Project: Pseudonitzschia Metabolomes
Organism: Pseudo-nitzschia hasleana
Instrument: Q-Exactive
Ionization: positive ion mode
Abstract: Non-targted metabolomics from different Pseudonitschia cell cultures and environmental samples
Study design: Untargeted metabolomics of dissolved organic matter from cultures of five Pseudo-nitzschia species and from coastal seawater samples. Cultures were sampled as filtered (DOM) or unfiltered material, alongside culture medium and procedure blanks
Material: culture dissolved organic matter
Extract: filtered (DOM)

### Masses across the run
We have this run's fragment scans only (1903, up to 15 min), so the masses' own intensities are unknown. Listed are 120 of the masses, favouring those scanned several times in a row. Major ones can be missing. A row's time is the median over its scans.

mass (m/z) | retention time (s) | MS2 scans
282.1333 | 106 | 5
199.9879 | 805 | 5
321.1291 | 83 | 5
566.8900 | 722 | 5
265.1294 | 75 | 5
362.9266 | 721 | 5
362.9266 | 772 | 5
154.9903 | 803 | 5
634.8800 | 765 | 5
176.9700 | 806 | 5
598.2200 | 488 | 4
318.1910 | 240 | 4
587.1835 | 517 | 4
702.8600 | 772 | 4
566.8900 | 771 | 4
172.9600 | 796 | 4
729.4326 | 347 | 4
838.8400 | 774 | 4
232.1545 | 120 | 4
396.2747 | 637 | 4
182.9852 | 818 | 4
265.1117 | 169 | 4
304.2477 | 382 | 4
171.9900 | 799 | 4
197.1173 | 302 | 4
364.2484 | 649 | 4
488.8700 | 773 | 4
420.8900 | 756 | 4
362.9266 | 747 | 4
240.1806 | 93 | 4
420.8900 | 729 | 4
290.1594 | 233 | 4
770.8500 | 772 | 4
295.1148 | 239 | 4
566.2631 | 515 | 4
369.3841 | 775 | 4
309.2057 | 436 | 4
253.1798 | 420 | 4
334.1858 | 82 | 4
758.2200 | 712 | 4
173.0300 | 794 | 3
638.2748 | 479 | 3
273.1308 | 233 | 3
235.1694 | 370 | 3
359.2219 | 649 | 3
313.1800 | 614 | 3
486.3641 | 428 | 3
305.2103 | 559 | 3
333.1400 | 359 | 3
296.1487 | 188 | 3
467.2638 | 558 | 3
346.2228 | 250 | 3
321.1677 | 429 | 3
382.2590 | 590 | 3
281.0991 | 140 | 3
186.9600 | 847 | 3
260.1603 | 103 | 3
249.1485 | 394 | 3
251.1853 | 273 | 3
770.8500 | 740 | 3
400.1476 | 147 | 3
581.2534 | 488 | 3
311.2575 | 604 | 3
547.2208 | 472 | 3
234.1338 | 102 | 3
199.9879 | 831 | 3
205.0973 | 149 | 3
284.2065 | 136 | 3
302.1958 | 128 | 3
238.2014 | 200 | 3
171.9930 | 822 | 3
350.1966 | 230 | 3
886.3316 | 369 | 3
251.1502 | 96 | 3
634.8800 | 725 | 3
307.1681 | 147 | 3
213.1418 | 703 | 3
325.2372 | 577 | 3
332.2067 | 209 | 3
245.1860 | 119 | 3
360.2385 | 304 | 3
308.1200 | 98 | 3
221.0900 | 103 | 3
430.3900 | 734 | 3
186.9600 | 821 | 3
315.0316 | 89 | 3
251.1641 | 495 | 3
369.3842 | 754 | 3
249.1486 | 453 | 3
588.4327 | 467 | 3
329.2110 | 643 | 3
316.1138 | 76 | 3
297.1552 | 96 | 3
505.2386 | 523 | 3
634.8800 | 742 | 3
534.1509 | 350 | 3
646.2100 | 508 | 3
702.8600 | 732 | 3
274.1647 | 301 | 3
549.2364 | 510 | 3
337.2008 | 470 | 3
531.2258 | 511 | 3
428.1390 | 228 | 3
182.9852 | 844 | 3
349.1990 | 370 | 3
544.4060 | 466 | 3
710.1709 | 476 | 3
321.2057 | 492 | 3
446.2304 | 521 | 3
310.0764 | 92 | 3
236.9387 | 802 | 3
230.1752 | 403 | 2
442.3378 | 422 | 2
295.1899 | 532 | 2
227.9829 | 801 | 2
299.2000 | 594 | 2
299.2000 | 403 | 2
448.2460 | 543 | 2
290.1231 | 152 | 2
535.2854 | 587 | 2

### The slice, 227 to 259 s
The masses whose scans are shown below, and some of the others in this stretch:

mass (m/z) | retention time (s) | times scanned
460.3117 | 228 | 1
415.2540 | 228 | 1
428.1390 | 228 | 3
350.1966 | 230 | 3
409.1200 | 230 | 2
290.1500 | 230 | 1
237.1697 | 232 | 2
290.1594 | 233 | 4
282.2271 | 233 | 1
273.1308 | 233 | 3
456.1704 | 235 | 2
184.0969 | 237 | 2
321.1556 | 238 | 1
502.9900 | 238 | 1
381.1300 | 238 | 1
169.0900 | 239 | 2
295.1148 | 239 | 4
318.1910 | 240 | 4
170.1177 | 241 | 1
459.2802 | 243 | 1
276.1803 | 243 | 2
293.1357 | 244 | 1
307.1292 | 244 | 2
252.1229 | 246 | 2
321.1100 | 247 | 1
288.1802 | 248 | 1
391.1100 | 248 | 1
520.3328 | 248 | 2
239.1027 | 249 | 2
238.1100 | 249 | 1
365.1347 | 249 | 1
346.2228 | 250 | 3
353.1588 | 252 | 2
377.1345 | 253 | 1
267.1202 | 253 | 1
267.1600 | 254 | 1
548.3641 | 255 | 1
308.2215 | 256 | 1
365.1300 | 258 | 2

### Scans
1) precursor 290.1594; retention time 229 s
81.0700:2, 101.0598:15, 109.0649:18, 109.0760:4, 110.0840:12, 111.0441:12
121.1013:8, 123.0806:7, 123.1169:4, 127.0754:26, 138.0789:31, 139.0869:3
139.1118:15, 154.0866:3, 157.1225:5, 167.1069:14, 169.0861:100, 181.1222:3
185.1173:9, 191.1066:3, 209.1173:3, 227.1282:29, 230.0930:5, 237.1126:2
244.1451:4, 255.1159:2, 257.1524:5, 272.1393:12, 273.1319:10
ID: C13H24NO6+; most likely C13H20O6 as [M+NH4]+. No structure assigned. Confidence 0.89.
Chance of each structure for C13H20O6 [M+NH4]+: 6,8-dioxotridecanedioic acid, O=C(O)CCCCC(=O)CC(=O)CCCCC(=O)O, p=0.05; CCC1CC(=O)OC(C)CC(=O)OC(C)CC(=O)O1, p=0.03; CC(C)(CC(=O)CC(=O)CC(C)(C)C(=O)O)C(=O)O (in silico), p=0.03; not listed, p=0.89
Fragment ions: 101.0598: C5H9O2+; 109.0649: C7H9O+; 111.0441: C6H7O2+; 121.1013: C9H13+; 123.0806: C8H11O+; 127.0754: C7H11O2+; 139.1118: C9H15O+; 157.1225: C9H17O2+; 167.1069: C10H15O2+; 169.0861: C9H13O3+; 185.1173: C10H17O3+; 227.1282: C12H19O4+

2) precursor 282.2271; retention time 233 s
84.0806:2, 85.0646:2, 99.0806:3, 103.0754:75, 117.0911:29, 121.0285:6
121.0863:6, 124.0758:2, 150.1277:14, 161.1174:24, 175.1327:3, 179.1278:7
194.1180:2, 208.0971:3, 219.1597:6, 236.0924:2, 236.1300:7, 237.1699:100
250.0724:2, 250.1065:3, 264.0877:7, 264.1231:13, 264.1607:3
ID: C13H32NO5+; most likely C13H28O5 as [M+NH4]+. No structure assigned. Confidence 0.74.
Fragment ions: 103.0754: C5H11O2+; 117.0911: C6H13O2+; 121.0863: C5H13O3+; 150.1277: C10H16N+; 179.1278: C8H19O4+; 219.1597: C11H23O4+; 237.1699: C11H25O5+

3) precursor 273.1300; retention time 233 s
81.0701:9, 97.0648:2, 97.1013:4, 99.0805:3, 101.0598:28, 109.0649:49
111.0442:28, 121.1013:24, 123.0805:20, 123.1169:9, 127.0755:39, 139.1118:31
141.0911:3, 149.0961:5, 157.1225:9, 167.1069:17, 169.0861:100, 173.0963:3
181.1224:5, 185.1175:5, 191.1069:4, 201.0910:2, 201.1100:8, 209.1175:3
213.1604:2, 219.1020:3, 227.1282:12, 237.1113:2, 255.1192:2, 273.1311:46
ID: Tentative composition C11H22NaO6+. A better scan would help confirm this. Confidence 0.76.
Fragment ions: 81.0701: C6H9+; 101.0598: C5H9O2+; 109.0649: C7H9O+; 111.0442: C6H7O2+; 121.1013: C9H13+; 123.0805: C8H11O+; 123.1169: C9H15+; 127.0755: C7H11O2+; 139.1118: C9H15O+; 149.0961: C10H13O+; 157.1225: C9H17O2+; 167.1069: C10H15O2+; 169.0861: C9H13O3+; 181.1224: C11H17O2+; 185.1175: C10H17O3+; 201.1100: C8H18NaO4+; 273.1311: C11H22NaO6+ precursor

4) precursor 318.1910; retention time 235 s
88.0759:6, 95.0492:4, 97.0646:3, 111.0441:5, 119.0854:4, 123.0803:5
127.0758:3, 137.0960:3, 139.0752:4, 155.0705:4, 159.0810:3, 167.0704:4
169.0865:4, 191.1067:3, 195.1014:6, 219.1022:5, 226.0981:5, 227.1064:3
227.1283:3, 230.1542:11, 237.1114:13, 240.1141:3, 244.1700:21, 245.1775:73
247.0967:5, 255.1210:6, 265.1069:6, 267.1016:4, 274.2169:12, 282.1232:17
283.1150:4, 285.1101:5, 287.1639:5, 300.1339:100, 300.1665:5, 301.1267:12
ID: Composition C15H28NO6+; not identified further. A better scan would help confirm this.

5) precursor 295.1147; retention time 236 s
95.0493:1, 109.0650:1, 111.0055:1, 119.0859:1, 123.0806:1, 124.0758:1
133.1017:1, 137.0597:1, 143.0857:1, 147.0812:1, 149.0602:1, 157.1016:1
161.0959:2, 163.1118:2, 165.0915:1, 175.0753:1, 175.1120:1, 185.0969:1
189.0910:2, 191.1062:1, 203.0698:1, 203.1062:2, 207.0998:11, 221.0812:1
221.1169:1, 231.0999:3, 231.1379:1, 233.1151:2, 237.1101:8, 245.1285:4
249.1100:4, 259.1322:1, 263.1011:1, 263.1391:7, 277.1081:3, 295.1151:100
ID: Tentative composition C13H20NaO6+. A better scan would help confirm this. Confidence 0.75.
Fragment ions: 95.0493: C6H7O+; 109.0650: C7H9O+; 111.0055: C3H4NaO3+; 119.0859: C9H11+; 123.0806: C8H11O+; 133.1017: C10H13+; 137.0597: C8H9O2+; 143.0857: C11H11+; 147.0812: C10H11O+; 149.0602: C9H9O2+; 157.1016: C12H13+; 161.0959: C11H13O+; 163.1118: C11H15O+; 165.0915: C10H13O2+; 175.0753: C11H11O2+; 175.1120: C12H15O+; 189.0910: C12H13O2+; 191.1062: C12H15O2+; 203.0698: C12H11O3+; 203.1062: C13H15O2+; 207.0998: C10H16NaO3+; 221.0812: C12H13O4+; 221.1169: C13H17O3+; 231.0999: C12H16NaO3+; 233.1151: C12H18NaO3+; 237.1101: C11H18NaO4+; 249.1100: C12H18NaO4+; 295.1151: C13H20NaO6+ precursor

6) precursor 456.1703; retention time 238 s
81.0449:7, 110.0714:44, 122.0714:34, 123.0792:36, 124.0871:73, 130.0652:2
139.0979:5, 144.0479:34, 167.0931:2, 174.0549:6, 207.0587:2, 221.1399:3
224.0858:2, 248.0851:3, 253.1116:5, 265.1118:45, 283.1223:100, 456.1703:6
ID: Ranked ion formulas (unconfirmed): C22H26N5O4S+, score 0.68. Top candidate: [M+H]+ of C22H25N5O4S. Assuming C22H26N5O4S+: fragments: 265.1118 C12H17N4OS+, 253.1116 C11H17N4OS+, 174.0549 C10H8NO2+, 144.0479 C6H10NOS+, 139.0979 C6H11N4+, 124.0871 C6H10N3+, 122.0714 C6H8N3+, 110.0714 C5H8N3+, 81.0449 C4H5N2+.

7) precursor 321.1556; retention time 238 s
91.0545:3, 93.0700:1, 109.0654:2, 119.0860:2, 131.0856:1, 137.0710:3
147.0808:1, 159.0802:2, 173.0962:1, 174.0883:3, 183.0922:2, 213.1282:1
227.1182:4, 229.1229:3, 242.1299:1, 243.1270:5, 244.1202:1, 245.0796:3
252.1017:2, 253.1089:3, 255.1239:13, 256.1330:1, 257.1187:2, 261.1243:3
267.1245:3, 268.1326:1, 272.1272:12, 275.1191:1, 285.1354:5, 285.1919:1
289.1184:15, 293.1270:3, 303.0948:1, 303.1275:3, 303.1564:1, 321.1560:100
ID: C15H21N4O4+; most likely C15H20N4O4 as [M+H]+. No structure assigned. A better scan would help confirm this. Confidence 0.87.
Chance of each structure for C15H20N4O4 [M+H]+: NC(N)=NCCCC(=O)C(=O)NC(Cc1ccccc1)C(=O)O (in silico), p=0.15; not listed, p=0.85
Fragment ions: 91.0545: C7H7+; 93.0700: C7H9+; 109.0654: C7H9O+; 119.0860: C9H11+; 131.0856: C10H11+; 137.0710: C7H9N2O+; 147.0808: C10H11O+; 159.0802: C11H11O+; 173.0962: C12H13O+; 174.0883: C6H12N3O3+; 183.0922: C12H11N2+; 227.1182: C14H15N2O+; 242.1299: C14H16N3O+; 245.0796: C12H11N3O3+•; 252.1017: C14H12N4O+•; 253.1089: C14H13N4O+; 255.1239: C14H15N4O+; 261.1243: C14H17N2O3+; 267.1245: C15H15N4O+; 272.1272: C14H16N4O2+•; 285.1354: C15H17N4O2+; 321.1560: C15H21N4O4+ precursor

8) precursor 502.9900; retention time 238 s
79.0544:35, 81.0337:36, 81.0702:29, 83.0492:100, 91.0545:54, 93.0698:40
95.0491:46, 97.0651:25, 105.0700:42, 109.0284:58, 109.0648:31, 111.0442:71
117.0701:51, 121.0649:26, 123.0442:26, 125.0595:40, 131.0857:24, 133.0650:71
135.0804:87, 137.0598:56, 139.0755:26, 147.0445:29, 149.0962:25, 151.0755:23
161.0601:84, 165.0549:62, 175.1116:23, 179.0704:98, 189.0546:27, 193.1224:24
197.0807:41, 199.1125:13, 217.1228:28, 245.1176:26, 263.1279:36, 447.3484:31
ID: By mass alone: 149.0962 C10H13O+, 139.0755 C8H11O2+, 135.0804 C9H11O+, 131.0857 C10H11+, 125.0595 C7H9O2+, 123.0442 C7H7O2+, 121.0649 C8H9O+, 117.0701 C9H9+, 111.0442 C6H7O2+, 109.0648 C7H9O+, 109.0284 C6H5O2+, 105.0700 C8H9+, 97.0651 C6H9O+, 95.0491 C6H7O+, 93.0698 C7H9+, 91.0545 C7H7+, 83.0492 C5H7O+, 81.0702 C6H9+, 81.0337 C5H5O+, 79.0544 C6H7+.

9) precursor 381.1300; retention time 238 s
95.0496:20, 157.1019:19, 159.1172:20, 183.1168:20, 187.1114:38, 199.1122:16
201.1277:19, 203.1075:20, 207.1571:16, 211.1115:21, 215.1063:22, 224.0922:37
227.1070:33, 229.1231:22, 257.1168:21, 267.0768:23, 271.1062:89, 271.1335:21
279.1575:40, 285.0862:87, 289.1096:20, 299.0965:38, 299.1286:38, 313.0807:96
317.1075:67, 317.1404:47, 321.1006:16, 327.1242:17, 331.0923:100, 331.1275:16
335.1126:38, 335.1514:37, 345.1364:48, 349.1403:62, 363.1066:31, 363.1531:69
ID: Composition C17H21N2O8+; not identified further. A better scan would help confirm this.

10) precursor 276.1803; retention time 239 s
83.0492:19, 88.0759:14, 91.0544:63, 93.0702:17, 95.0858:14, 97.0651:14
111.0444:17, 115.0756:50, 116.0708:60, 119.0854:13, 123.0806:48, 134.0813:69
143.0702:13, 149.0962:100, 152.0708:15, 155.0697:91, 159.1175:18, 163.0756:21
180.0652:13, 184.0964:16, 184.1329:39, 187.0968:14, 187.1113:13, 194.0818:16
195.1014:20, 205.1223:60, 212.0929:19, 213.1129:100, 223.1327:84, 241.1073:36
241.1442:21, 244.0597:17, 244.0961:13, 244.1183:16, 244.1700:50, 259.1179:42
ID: Tentative composition C13H26NO5+. A better scan would help confirm this. Confidence 0.77.
Fragment ions: 83.0492: C5H7O+; 91.0544: C7H7+; 93.0702: C7H9+; 95.0858: C7H11+; 97.0651: C6H9O+; 111.0444: C6H7O2+; 115.0756: C6H11O2+; 119.0854: C9H11+; 123.0806: C8H11O+; 143.0702: C7H11O3+; 149.0962: C10H13O+; 159.1175: C12H15+; 163.0756: C10H11O2+; 184.1329: C10H18NO2+; 187.0968: C9H15O4+; 187.1113: C13H15O+; 195.1014: C11H15O3+; 205.1223: C13H17O2+; 213.1129: C11H17O4+; 223.1327: C13H19O3+; 241.1442: C13H21O4+

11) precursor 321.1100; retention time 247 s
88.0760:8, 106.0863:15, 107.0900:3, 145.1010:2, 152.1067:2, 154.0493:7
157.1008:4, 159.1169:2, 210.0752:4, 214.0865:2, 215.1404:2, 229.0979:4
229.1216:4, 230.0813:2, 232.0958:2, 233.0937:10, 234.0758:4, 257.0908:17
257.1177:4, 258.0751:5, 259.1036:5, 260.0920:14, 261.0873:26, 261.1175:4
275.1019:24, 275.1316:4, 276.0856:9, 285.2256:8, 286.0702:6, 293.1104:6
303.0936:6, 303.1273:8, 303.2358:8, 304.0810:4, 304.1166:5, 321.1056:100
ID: Reads as calcium adduct ion (CaC12H22N2O4Na+). Confidence 0.57.

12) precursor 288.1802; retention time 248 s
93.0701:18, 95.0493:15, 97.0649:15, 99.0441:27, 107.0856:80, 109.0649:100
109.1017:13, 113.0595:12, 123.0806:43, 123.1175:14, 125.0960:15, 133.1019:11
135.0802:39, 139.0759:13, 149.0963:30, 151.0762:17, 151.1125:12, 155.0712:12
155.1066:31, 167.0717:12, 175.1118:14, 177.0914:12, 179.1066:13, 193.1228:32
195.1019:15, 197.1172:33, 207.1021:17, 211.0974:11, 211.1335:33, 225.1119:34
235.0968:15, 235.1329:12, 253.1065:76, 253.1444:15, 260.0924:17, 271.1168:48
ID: Tentative composition C14H26NO5+. A better scan would help confirm this. Confidence 0.58.
Fragment ions: 93.0701: C7H9+; 95.0493: C6H7O+; 97.0649: C6H9O+; 99.0441: C5H7O2+; 107.0856: C8H11+; 109.0649: C7H9O+; 109.1017: C8H13+; 113.0595: C6H9O2+; 123.0806: C8H11O+; 123.1175: C9H15+; 125.0960: C8H13O+; 133.1019: C10H13+; 135.0802: C9H11O+; 139.0759: C8H11O2+; 149.0963: C10H13O+; 151.0762: C9H11O2+; 151.1125: C10H15O+; 155.0712: C8H11O3+; 155.1066: C9H15O2+; 175.1118: C12H15O+; 177.0914: C11H13O2+; 179.1066: C11H15O2+; 193.1228: C12H17O2+; 195.1019: C11H15O3+; 197.1172: C11H17O3+; 207.1021: C12H15O3+; 211.0974: C11H15O4+; 211.1335: C12H19O3+; 225.1119: C12H17O4+; 235.1329: C14H19O3+; 253.1444: C14H21O4+

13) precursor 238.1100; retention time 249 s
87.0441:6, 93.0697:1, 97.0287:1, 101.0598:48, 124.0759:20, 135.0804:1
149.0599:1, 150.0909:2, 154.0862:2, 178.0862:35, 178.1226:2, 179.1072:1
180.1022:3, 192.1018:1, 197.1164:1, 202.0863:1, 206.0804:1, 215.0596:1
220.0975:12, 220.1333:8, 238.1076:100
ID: C12H16NO4+; most likely C12H15NO4 as [M+H]+. No structure assigned. Confidence 0.81.
Fragment ions: 87.0441: C4H7O2+; 101.0598: C5H9O2+; 124.0759: C7H10NO+; 178.0862: C10H12NO2+; 180.1022: C10H14NO2+; 220.0975: C12H14NO3+; 238.1076: C12H16NO4+ precursor

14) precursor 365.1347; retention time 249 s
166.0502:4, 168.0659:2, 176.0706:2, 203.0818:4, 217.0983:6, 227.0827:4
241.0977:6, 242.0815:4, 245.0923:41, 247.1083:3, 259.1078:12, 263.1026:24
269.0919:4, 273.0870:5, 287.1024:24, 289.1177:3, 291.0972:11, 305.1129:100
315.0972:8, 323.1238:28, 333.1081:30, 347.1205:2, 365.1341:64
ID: C17H21N2O7+; most likely C17H20N2O7 as [M+H]+. No structure assigned. Confidence 0.86.
Fragment ions: 166.0502: C8H8NO3+; 203.0818: C11H11N2O2+; 217.0983: C12H13N2O2+; 227.0827: C13H11N2O2+; 241.0977: C14H13N2O2+; 245.0923: C13H13N2O3+; 259.1078: C14H15N2O3+; 263.1026: C13H15N2O4+; 273.0870: C14H13N2O4+; 287.1024: C15H15N2O4+; 291.0972: C14H15N2O5+; 305.1129: C15H17N2O5+; 315.0972: C16H15N2O5+; 323.1238: C15H19N2O6+; 333.1081: C16H17N2O6+; 365.1341: C17H21N2O7+ precursor

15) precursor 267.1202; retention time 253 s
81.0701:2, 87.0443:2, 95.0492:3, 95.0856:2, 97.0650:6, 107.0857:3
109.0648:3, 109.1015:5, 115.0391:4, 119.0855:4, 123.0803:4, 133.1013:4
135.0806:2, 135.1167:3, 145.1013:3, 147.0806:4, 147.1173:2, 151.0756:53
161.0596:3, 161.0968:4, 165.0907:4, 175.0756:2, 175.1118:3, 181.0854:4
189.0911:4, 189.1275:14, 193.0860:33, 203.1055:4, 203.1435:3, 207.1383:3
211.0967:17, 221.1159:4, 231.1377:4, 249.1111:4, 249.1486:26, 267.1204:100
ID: Tentative composition C12H20NaO5+. The call may need more than this one scan. Confidence 0.59.
Fragment ions: 81.0701: C6H9+; 87.0443: C4H7O2+; 95.0492: C6H7O+; 95.0856: C7H11+; 97.0650: C6H9O+; 107.0857: C8H11+; 109.0648: C7H9O+; 109.1015: C8H13+; 115.0391: C5H7O3+; 119.0855: C9H11+; 123.0803: C8H11O+; 133.1013: C10H13+; 135.0806: C9H11O+; 135.1167: C10H15+; 145.1013: C11H13+; 147.0806: C10H11O+; 147.1173: C11H15+; 151.0756: C9H11O2+; 161.0596: C10H9O2+; 161.0968: C11H13O+; 165.0907: C10H13O2+; 175.0756: C11H11O2+; 175.1118: C12H15O+; 181.0854: C10H13O3+; 189.0911: C12H13O2+; 193.0860: C11H13O3+; 211.0967: C11H15O4+; 221.1159: C11H18NaO3+; 267.1204: C12H20NaO5+ precursor

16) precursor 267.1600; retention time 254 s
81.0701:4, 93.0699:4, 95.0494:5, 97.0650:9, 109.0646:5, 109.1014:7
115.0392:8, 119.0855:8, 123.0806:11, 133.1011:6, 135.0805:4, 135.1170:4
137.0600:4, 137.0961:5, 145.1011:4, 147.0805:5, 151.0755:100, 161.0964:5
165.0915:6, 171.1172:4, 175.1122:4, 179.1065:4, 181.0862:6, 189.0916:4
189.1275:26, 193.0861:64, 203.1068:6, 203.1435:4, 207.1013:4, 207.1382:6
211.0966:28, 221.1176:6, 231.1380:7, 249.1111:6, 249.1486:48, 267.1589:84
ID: C15H23O4+; most likely C15H22O4 as [M+H]+. No structure assigned. Confidence 0.79.
Fragment ions: 81.0701: C6H9+; 95.0494: C6H7O+; 97.0650: C6H9O+; 109.0646: C7H9O+; 109.1014: C8H13+; 115.0392: C5H7O3+; 119.0855: C9H11+; 123.0806: C8H11O+; 133.1011: C10H13+; 135.1170: C10H15+; 137.0961: C9H13O+; 147.0805: C10H11O+; 151.0755: C9H11O2+; 161.0964: C11H13O+; 165.0915: C10H13O2+; 171.1172: C13H15+; 175.1122: C12H15O+; 181.0862: C10H13O3+; 189.1275: C13H17O+; 193.0861: C11H13O3+; 203.1068: C13H15O2+; 207.1013: C12H15O3+; 207.1382: C13H19O2+; 211.0966: C11H15O4+; 221.1176: C13H17O3+; 231.1380: C15H19O2+; 249.1486: C15H21O3+; 267.1589: C15H23O4+ precursor

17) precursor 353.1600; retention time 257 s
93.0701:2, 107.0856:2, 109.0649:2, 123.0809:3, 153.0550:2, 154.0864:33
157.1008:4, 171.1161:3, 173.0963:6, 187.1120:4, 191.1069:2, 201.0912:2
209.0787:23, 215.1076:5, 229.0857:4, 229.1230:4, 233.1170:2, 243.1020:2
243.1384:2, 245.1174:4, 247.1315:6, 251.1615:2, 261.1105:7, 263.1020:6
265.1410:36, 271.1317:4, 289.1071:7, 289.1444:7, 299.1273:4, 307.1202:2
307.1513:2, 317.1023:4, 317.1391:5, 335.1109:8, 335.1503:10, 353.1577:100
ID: Composition C18H25O7+; not identified further. A better scan would help confirm this.

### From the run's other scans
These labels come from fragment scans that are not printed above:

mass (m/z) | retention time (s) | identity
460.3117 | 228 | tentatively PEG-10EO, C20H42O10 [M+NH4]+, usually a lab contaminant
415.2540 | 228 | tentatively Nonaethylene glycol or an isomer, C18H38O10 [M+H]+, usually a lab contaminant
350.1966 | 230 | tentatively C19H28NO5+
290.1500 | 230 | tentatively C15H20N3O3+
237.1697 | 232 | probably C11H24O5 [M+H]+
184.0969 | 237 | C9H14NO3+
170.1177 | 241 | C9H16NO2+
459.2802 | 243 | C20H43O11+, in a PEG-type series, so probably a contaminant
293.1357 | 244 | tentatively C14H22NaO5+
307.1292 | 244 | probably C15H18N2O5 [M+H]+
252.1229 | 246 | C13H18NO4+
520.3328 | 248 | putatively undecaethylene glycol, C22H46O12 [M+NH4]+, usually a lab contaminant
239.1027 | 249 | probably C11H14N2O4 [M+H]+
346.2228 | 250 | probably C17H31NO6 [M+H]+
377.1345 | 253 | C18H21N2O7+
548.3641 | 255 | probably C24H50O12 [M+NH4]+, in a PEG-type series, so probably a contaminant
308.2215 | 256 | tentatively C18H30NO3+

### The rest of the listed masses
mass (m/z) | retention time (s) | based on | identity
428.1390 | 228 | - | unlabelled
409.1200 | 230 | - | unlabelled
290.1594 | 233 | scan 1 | probably C13H20O6 [M+NH4]+
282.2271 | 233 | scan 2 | probably C13H28O5 [M+NH4]+
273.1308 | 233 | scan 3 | tentatively C11H22NaO6+
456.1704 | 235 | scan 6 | unlabelled
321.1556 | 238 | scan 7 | probably C15H20N4O4 [M+H]+
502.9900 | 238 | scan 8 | unlabelled
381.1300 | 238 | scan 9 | probably C17H21N2O8+
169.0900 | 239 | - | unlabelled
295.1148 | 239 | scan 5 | tentatively C13H20NaO6+
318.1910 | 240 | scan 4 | probably C15H28NO6+
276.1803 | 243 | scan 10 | tentatively C13H26NO5+
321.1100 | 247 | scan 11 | probably a calcium adduct ion
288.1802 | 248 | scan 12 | tentatively C14H26NO5+
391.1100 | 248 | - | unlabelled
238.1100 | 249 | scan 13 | probably C12H15NO4 [M+H]+
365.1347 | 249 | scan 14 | probably C17H20N2O7 [M+H]+
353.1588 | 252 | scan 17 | probably C18H25O7+
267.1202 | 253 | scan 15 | tentatively C12H20NaO5+
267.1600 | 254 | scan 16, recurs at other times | probably C15H22O4 [M+H]+ (perhaps background, or a peak's tail)
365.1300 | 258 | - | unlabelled